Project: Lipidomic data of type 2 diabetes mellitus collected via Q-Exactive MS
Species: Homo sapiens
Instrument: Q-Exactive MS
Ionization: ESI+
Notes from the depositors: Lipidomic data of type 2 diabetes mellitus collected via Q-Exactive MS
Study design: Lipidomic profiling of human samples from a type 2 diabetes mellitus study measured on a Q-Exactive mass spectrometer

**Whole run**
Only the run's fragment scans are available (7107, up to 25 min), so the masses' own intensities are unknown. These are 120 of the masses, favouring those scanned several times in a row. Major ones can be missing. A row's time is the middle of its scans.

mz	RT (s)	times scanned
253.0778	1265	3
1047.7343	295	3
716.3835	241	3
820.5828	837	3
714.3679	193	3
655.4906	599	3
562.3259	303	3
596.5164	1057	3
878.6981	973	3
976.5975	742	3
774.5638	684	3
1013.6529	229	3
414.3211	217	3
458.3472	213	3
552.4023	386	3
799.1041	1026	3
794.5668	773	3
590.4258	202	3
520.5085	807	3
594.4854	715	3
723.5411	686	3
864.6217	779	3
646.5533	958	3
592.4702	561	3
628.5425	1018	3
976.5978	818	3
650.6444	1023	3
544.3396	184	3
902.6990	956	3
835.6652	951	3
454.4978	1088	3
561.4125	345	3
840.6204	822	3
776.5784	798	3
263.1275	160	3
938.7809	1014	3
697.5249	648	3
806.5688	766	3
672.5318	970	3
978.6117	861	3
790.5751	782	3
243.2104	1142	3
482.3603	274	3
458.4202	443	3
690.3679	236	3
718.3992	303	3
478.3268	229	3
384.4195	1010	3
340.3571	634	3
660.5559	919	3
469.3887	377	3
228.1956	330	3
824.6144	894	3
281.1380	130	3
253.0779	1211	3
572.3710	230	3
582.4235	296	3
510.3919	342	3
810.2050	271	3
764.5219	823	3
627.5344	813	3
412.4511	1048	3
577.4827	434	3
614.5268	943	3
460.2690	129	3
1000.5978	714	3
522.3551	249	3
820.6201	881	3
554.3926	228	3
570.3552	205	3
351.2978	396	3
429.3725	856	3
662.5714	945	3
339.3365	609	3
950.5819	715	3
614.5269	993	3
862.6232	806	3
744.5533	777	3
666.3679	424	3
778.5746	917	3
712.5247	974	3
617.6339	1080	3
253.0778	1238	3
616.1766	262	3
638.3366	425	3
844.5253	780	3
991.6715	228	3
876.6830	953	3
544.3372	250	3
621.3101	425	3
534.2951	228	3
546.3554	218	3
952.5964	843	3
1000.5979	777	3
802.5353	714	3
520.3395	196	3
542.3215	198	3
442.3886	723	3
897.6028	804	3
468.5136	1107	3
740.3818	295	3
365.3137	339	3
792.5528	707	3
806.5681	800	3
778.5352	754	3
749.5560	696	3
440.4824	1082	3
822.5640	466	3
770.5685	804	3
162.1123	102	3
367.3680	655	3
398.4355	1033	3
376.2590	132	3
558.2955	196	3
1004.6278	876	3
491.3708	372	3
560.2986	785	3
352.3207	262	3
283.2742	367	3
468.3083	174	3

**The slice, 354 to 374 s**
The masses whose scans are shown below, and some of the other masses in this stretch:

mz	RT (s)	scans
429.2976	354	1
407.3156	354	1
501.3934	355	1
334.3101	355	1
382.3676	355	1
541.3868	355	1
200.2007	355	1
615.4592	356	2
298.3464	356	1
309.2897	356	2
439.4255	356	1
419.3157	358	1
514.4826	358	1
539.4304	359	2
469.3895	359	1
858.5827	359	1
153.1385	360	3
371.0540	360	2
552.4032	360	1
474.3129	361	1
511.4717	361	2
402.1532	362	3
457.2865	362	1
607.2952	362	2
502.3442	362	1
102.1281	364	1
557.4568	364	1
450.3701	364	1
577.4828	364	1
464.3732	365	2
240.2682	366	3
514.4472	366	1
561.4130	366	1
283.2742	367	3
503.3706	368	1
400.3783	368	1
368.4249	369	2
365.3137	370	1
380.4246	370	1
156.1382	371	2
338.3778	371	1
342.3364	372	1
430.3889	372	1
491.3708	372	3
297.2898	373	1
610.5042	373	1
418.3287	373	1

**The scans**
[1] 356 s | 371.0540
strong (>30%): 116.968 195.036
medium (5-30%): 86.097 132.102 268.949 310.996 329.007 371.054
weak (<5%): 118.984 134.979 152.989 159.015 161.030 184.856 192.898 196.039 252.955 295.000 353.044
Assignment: Likely metal adduct ion. Confidence 0.78.

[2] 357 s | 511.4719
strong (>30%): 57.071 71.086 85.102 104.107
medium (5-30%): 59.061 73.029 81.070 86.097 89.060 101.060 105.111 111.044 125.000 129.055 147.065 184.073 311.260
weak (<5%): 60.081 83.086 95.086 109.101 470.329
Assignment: Small ions: 129.055 C6H9O3+, 111.044 C6H7O2+, 104.107 C5H14NO+, 101.060 C5H9O2+, 89.060 C4H9O2+, 86.097 C5H12N+, 85.102 C6H13+, 81.070 C6H9+, 73.029 C3H5O2+, 71.086 C5H11+. Often a marker: 104.107 (choline); isomers are possible.

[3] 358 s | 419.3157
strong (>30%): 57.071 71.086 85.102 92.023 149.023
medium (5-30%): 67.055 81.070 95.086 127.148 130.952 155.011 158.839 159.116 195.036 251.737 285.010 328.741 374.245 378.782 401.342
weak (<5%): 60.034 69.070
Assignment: Ion C26H43O4+, likely [M+H]+ of C26H42O4; structure open. Confidence 0.95. Likely class: Benzene and substituted derivatives.
Peaks: 57.071 C4H9+ | 67.055 C5H7+ | 69.070 C5H9+ | 71.086 C5H11+ | 81.070 C6H9+ | 85.102 C6H13+ | 95.086 C7H11+ | 127.148 C9H19+ | 149.023 C8H5O3+ | 159.116 C12H15+

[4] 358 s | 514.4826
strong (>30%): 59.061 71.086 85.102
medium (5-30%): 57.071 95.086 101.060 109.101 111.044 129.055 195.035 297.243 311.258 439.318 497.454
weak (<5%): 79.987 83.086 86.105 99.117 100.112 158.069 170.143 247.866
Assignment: Ion C31H64NO4+, likely [M+NH4]+ of C31H60O4; structure open. Confidence 0.93. Likely class: Fatty Acyls.
Peaks: 57.071 C4H9+ | 71.086 C5H11+ | 85.102 C6H13+ | 95.086 C7H11+ | 99.117 C7H15+ | 101.060 C5H9O2+ | 109.101 C8H13+ | 111.044 C6H7O2+ | 129.055 C6H9O3+
Candidates for C31H60O4 [M+NH4]+, with the chance of each: 1-O-dodecyl 6-O-tridecyl hexanedioate, CCCCCCCCCCCCCOC(=O)CCCCC(=O)OCCCCCCCCCCCC, p=0.11 | CC(C)CCCCCCCCCCOC(=O)CCCCC(=O)OCCCCCCCCCC(C)C (in silico), p=0.04 | other, p=0.85

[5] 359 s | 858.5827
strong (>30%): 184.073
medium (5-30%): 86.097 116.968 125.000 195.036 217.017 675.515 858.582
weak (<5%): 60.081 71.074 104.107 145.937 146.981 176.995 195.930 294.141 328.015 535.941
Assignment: Ion C46H85NO11P+, likely [M+H]+ of C46H84NO11P; structure open. Confidence 0.76. Likely class: Glycerophospholipids.
Peaks: 86.097 C5H12N+ | 125.000 C2H6O4P+ | 184.073 C5H15NO4P+ | 675.515 C41H72O5P+ (C5H13NO6 lost) | 858.582 C46H85NO11P+ precursor
Candidates for C46H84NO11P [M+H]+, with the chance of each: CCC=CCC(C=CC1C2CC(OO2)C1CC=CCCCC(=O)OC(COCCCCCCCCCCCCCCCCCC)COP(=O)([O-])OCC[N+](C)(C)C)OO, p=0.05 | CCCCCCCCCCCCCCCCCC(=O)OCC(COP(=O)([O-])OCC[N+](C)(C)C)OC(=O)CCCC=CCC1C(O)CC(=O)C1C=CC(O)CCCCC, p=0.04 | other, p=0.91

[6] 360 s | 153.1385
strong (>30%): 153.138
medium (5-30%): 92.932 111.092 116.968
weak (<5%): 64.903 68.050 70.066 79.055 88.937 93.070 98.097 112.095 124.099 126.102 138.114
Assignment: Composition C9H17N2+; not identified further.

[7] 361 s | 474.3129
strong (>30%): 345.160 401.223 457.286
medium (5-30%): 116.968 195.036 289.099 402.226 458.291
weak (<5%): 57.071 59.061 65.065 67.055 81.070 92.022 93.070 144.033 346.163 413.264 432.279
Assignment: Best ion formula, uncertain: C28H45NO3P+. A better scan would help confirm this.

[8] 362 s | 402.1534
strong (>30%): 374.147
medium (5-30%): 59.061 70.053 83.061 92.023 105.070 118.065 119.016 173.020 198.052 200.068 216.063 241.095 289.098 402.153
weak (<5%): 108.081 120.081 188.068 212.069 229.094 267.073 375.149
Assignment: Small ions: 118.065 C8H8N+, 105.070 C8H9+, 83.061 C4H7N2+, 59.061 C2H7N2+. Candidate ion formulas, none certain: C15H22ClN9NaO+, score 0.36.

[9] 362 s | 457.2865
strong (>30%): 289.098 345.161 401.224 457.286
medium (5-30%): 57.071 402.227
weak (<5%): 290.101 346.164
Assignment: Ion C28H42O3P+, likely [M+H]+ of C28H41O3P; structure open.

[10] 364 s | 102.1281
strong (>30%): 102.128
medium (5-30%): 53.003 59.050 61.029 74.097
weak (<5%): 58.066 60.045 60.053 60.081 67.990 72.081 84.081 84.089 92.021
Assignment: Best ion formula, uncertain: C6H16N+.

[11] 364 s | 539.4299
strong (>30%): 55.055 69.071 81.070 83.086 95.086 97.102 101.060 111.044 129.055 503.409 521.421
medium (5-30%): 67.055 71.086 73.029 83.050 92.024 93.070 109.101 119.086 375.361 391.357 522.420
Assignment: Precursor ion composition C32H59O6+; no structure assigned.
Peaks: 55.055 C4H7+ | 67.055 C5H7+ | 69.071 C5H9+ | 71.086 C5H11+ | 73.029 C3H5O2+ | 81.070 C6H9+ | 83.050 C5H7O+ | 83.086 C6H11+ | 93.070 C7H9+ | 95.086 C7H11+ | 97.102 C7H13+ | 101.060 C5H9O2+ | 109.101 C8H13+ | 111.044 C6H7O2+ | 119.086 C9H11+ | 129.055 C6H9O3+ | 503.409 C32H55O4+ (2 H2O lost) | 521.421 C32H57O5+ (H2O lost)

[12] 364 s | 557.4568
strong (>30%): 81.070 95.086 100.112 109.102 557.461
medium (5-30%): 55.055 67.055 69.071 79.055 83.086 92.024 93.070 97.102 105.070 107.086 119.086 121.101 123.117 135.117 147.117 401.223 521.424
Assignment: Best ion formula, uncertain: C36H61O4+. A better scan would help confirm this. Confidence 0.83.
Peaks: 55.055 C4H7+ | 67.055 C5H7+ | 69.071 C5H9+ | 79.055 C6H7+ | 81.070 C6H9+ | 83.086 C6H11+ | 93.070 C7H9+ | 95.086 C7H11+ | 97.102 C7H13+ | 105.070 C8H9+ | 107.086 C8H11+ | 109.102 C8H13+ | 119.086 C9H11+ | 121.101 C9H13+ | 123.117 C9H15+ | 135.117 C10H15+ | 147.117 C11H15+ | 557.461 C36H61O4+ precursor

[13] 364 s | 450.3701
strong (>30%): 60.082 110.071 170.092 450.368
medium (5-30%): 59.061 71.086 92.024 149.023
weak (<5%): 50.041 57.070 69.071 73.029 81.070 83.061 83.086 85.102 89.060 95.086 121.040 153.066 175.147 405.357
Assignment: Best ion formula, uncertain: C26H48N3O3+. Confidence 0.61. Likely class: Carboxylic acids and derivatives.
Peaks: 59.061 C2H7N2+ | 60.082 C3H10N+ | 71.086 C5H11+ | 110.071 C5H8N3+ | 149.023 C8H5O3+ | 170.092 C7H12N3O2+ | 450.368 C26H48N3O3+ precursor

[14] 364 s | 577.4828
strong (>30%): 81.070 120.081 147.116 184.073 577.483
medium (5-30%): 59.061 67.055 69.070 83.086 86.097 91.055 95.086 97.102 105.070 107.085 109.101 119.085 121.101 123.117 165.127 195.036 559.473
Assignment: Small ions: 165.127 C11H17O+, 123.117 C9H15+, 121.101 C9H13+, 120.081 C8H10N+, 119.085 C9H11+, 109.101 C8H13+, 105.070 C8H9+, 97.102 C7H13+, 95.086 C7H11+, 91.055 C7H7+, 86.097 C5H12N+, 83.086 C6H11+, 81.070 C6H9+, 69.070 C5H9+, 67.055 C5H7+. Often a marker: 120.081 (phenylalanine immonium); isomers are possible.

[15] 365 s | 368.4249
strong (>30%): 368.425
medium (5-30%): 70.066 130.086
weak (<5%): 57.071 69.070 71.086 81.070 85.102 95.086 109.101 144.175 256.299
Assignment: Best ion formula, uncertain: C25H54N+.

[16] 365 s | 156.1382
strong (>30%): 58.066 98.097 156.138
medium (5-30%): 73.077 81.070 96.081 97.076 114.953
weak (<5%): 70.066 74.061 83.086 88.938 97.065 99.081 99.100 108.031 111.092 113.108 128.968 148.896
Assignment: Tentatively Triacetonamine, CC1(C)CC(=O)CC(C)(C)N1 (C9H17NO, [M+H]+). Confidence 0.66.
Peaks: 58.066 C3H8N+ (C6H10O lost) | 74.061 C3H8NO+ (C6H10 lost) | 81.070 C6H9+ (C3H9NO lost) | 96.081 C6H10N+ (C3H8O lost) | 98.097 C6H12N+ (C3H6O lost) | 156.138 C9H18NO+ precursor
Candidates for C9H17NO [M+H]+, with the chance of each: Triacetonamine, CC1(C)CC(=O)CC(C)(C)N1, p=0.66 | other, p=0.34

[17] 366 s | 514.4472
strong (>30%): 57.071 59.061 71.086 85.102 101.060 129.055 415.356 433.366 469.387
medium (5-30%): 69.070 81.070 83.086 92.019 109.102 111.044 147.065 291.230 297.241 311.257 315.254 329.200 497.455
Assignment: Small ions: 129.055 C6H9O3+, 111.044 C6H7O2+, 109.102 C8H13+, 101.060 C5H9O2+, 85.102 C6H13+, 81.070 C6H9+, 71.086 C5H11+, 69.070 C5H9+.

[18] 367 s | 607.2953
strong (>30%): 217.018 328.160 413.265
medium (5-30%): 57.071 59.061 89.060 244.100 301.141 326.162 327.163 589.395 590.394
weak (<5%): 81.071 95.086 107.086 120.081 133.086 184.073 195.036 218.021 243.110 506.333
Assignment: Small ions: 89.060 C4H9O2+, 59.061 C2H7N2+.

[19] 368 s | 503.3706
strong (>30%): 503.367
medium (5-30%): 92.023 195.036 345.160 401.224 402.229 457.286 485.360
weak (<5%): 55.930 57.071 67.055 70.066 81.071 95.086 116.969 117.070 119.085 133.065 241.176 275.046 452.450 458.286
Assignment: Small ions: 117.070 C9H9+, 95.086 C7H11+, 70.066 C4H8N+, 67.055 C5H7+.

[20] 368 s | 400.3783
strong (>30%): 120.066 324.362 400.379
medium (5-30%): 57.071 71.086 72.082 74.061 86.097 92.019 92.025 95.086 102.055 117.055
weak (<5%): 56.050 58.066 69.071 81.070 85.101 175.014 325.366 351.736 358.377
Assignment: Composition C24H50NO3+; not identified further. Confidence 0.98.
Peaks: 57.071 C4H9+ | 71.086 C5H11+ | 72.082 C4H10N+ | 74.061 C3H8NO+ | 81.070 C6H9+ | 86.097 C5H12N+ | 95.086 C7H11+ | 102.055 C4H8NO2+ | 117.055 C5H9O3+ | 120.066 C4H10NO3+ | 324.362 C22H46N+ (C2H4O3 lost) | 400.379 C24H50NO3+ precursor

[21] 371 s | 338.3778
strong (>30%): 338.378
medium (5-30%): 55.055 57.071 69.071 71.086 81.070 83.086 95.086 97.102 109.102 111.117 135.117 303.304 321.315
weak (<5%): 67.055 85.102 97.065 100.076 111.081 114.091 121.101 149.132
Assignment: Composition C23H48N+; not identified further. Confidence 0.92.
Peaks: 55.055 C4H7+ | 57.071 C4H9+ | 67.055 C5H7+ | 69.071 C5H9+ | 71.086 C5H11+ | 81.070 C6H9+ | 83.086 C6H11+ | 85.102 C6H13+ | 95.086 C7H11+ | 97.102 C7H13+ | 109.102 C8H13+ | 111.117 C8H15+ | 338.378 C23H48N+ precursor

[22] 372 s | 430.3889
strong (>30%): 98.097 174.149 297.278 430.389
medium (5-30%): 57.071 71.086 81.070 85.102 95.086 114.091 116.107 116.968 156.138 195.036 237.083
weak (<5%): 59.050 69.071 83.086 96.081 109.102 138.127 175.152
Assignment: Ion C25H52NO4+, likely [M+H]+ of C25H51NO4; structure open. Confidence 0.94. Likely class: Fatty Acyls.
Peaks: 57.071 C4H9+ | 59.050 C3H7O+ | 69.071 C5H9+ | 71.086 C5H11+ | 81.070 C6H9+ | 83.086 C6H11+ | 85.102 C6H13+ | 95.086 C7H11+ | 98.097 C6H12N+ | 114.091 C6H12NO+ | 116.107 C6H14NO+ | 156.138 C9H18NO+ | 174.149 C9H20NO2+ | 430.389 C25H52NO4+ precursor
Candidates for C25H51NO4 [M+H]+, with the chance of each: CCCCCCCCCCCCCCCC(=O)OC(C)CN(CC(C)O)CC(C)O (in silico), p=0.19 | other, p=0.81

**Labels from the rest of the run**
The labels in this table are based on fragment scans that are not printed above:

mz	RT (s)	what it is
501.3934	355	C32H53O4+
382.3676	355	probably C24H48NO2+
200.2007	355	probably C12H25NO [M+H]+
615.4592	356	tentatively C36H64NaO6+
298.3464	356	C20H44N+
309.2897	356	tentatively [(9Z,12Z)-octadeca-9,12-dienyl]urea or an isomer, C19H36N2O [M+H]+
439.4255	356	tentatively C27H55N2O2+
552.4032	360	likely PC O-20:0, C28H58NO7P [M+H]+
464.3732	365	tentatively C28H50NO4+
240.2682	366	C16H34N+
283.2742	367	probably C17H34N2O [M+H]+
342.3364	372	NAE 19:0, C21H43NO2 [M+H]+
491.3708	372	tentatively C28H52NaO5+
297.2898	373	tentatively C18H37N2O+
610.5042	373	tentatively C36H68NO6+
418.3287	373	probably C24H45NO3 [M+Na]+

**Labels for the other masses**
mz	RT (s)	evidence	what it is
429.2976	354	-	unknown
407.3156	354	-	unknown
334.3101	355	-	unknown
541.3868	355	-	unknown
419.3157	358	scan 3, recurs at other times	probably C26H42O4 [M+H]+ (perhaps background, or a peak's tail)
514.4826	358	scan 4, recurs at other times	probably C31H60O4 [M+NH4]+ (perhaps background, or a peak's tail)
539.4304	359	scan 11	C32H59O6+
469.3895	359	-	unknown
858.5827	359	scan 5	probably C46H84NO11P [M+H]+
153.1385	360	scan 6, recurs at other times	probably C9H17N2+ (perhaps background, or a peak's tail)
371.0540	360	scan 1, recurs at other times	probably a metal adduct ion (perhaps background, or a peak's tail)
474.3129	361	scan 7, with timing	probably [M+NH4]+ of the molecule that gives 457.2865 (C28H41O3P)
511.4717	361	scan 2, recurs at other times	unknown (perhaps background, or a peak's tail)
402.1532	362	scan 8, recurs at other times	unknown (perhaps background, or a peak's tail)
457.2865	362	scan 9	probably C28H41O3P [M+H]+
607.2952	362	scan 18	unknown
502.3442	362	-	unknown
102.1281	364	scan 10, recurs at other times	tentatively C6H16N+ (perhaps background, or a peak's tail)
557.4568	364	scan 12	tentatively C36H61O4+
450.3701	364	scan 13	tentatively C26H48N3O3+
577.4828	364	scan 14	unknown
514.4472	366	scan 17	unknown
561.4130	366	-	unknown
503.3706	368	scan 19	unknown
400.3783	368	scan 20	C24H50NO3+
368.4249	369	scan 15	tentatively C25H54N+
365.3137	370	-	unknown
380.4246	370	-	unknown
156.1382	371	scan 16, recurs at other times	tentatively Triacetonamine, C9H17NO [M+H]+, usually a lab contaminant (perhaps background, or a peak's tail)
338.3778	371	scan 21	C23H48N+
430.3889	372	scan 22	probably C25H51NO4 [M+H]+

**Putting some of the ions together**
- At 362 s, 2 masses probably come from one molecule, C28H41O3P: 457.2865 [M+H]+ and 474.3129 [M+NH4]+.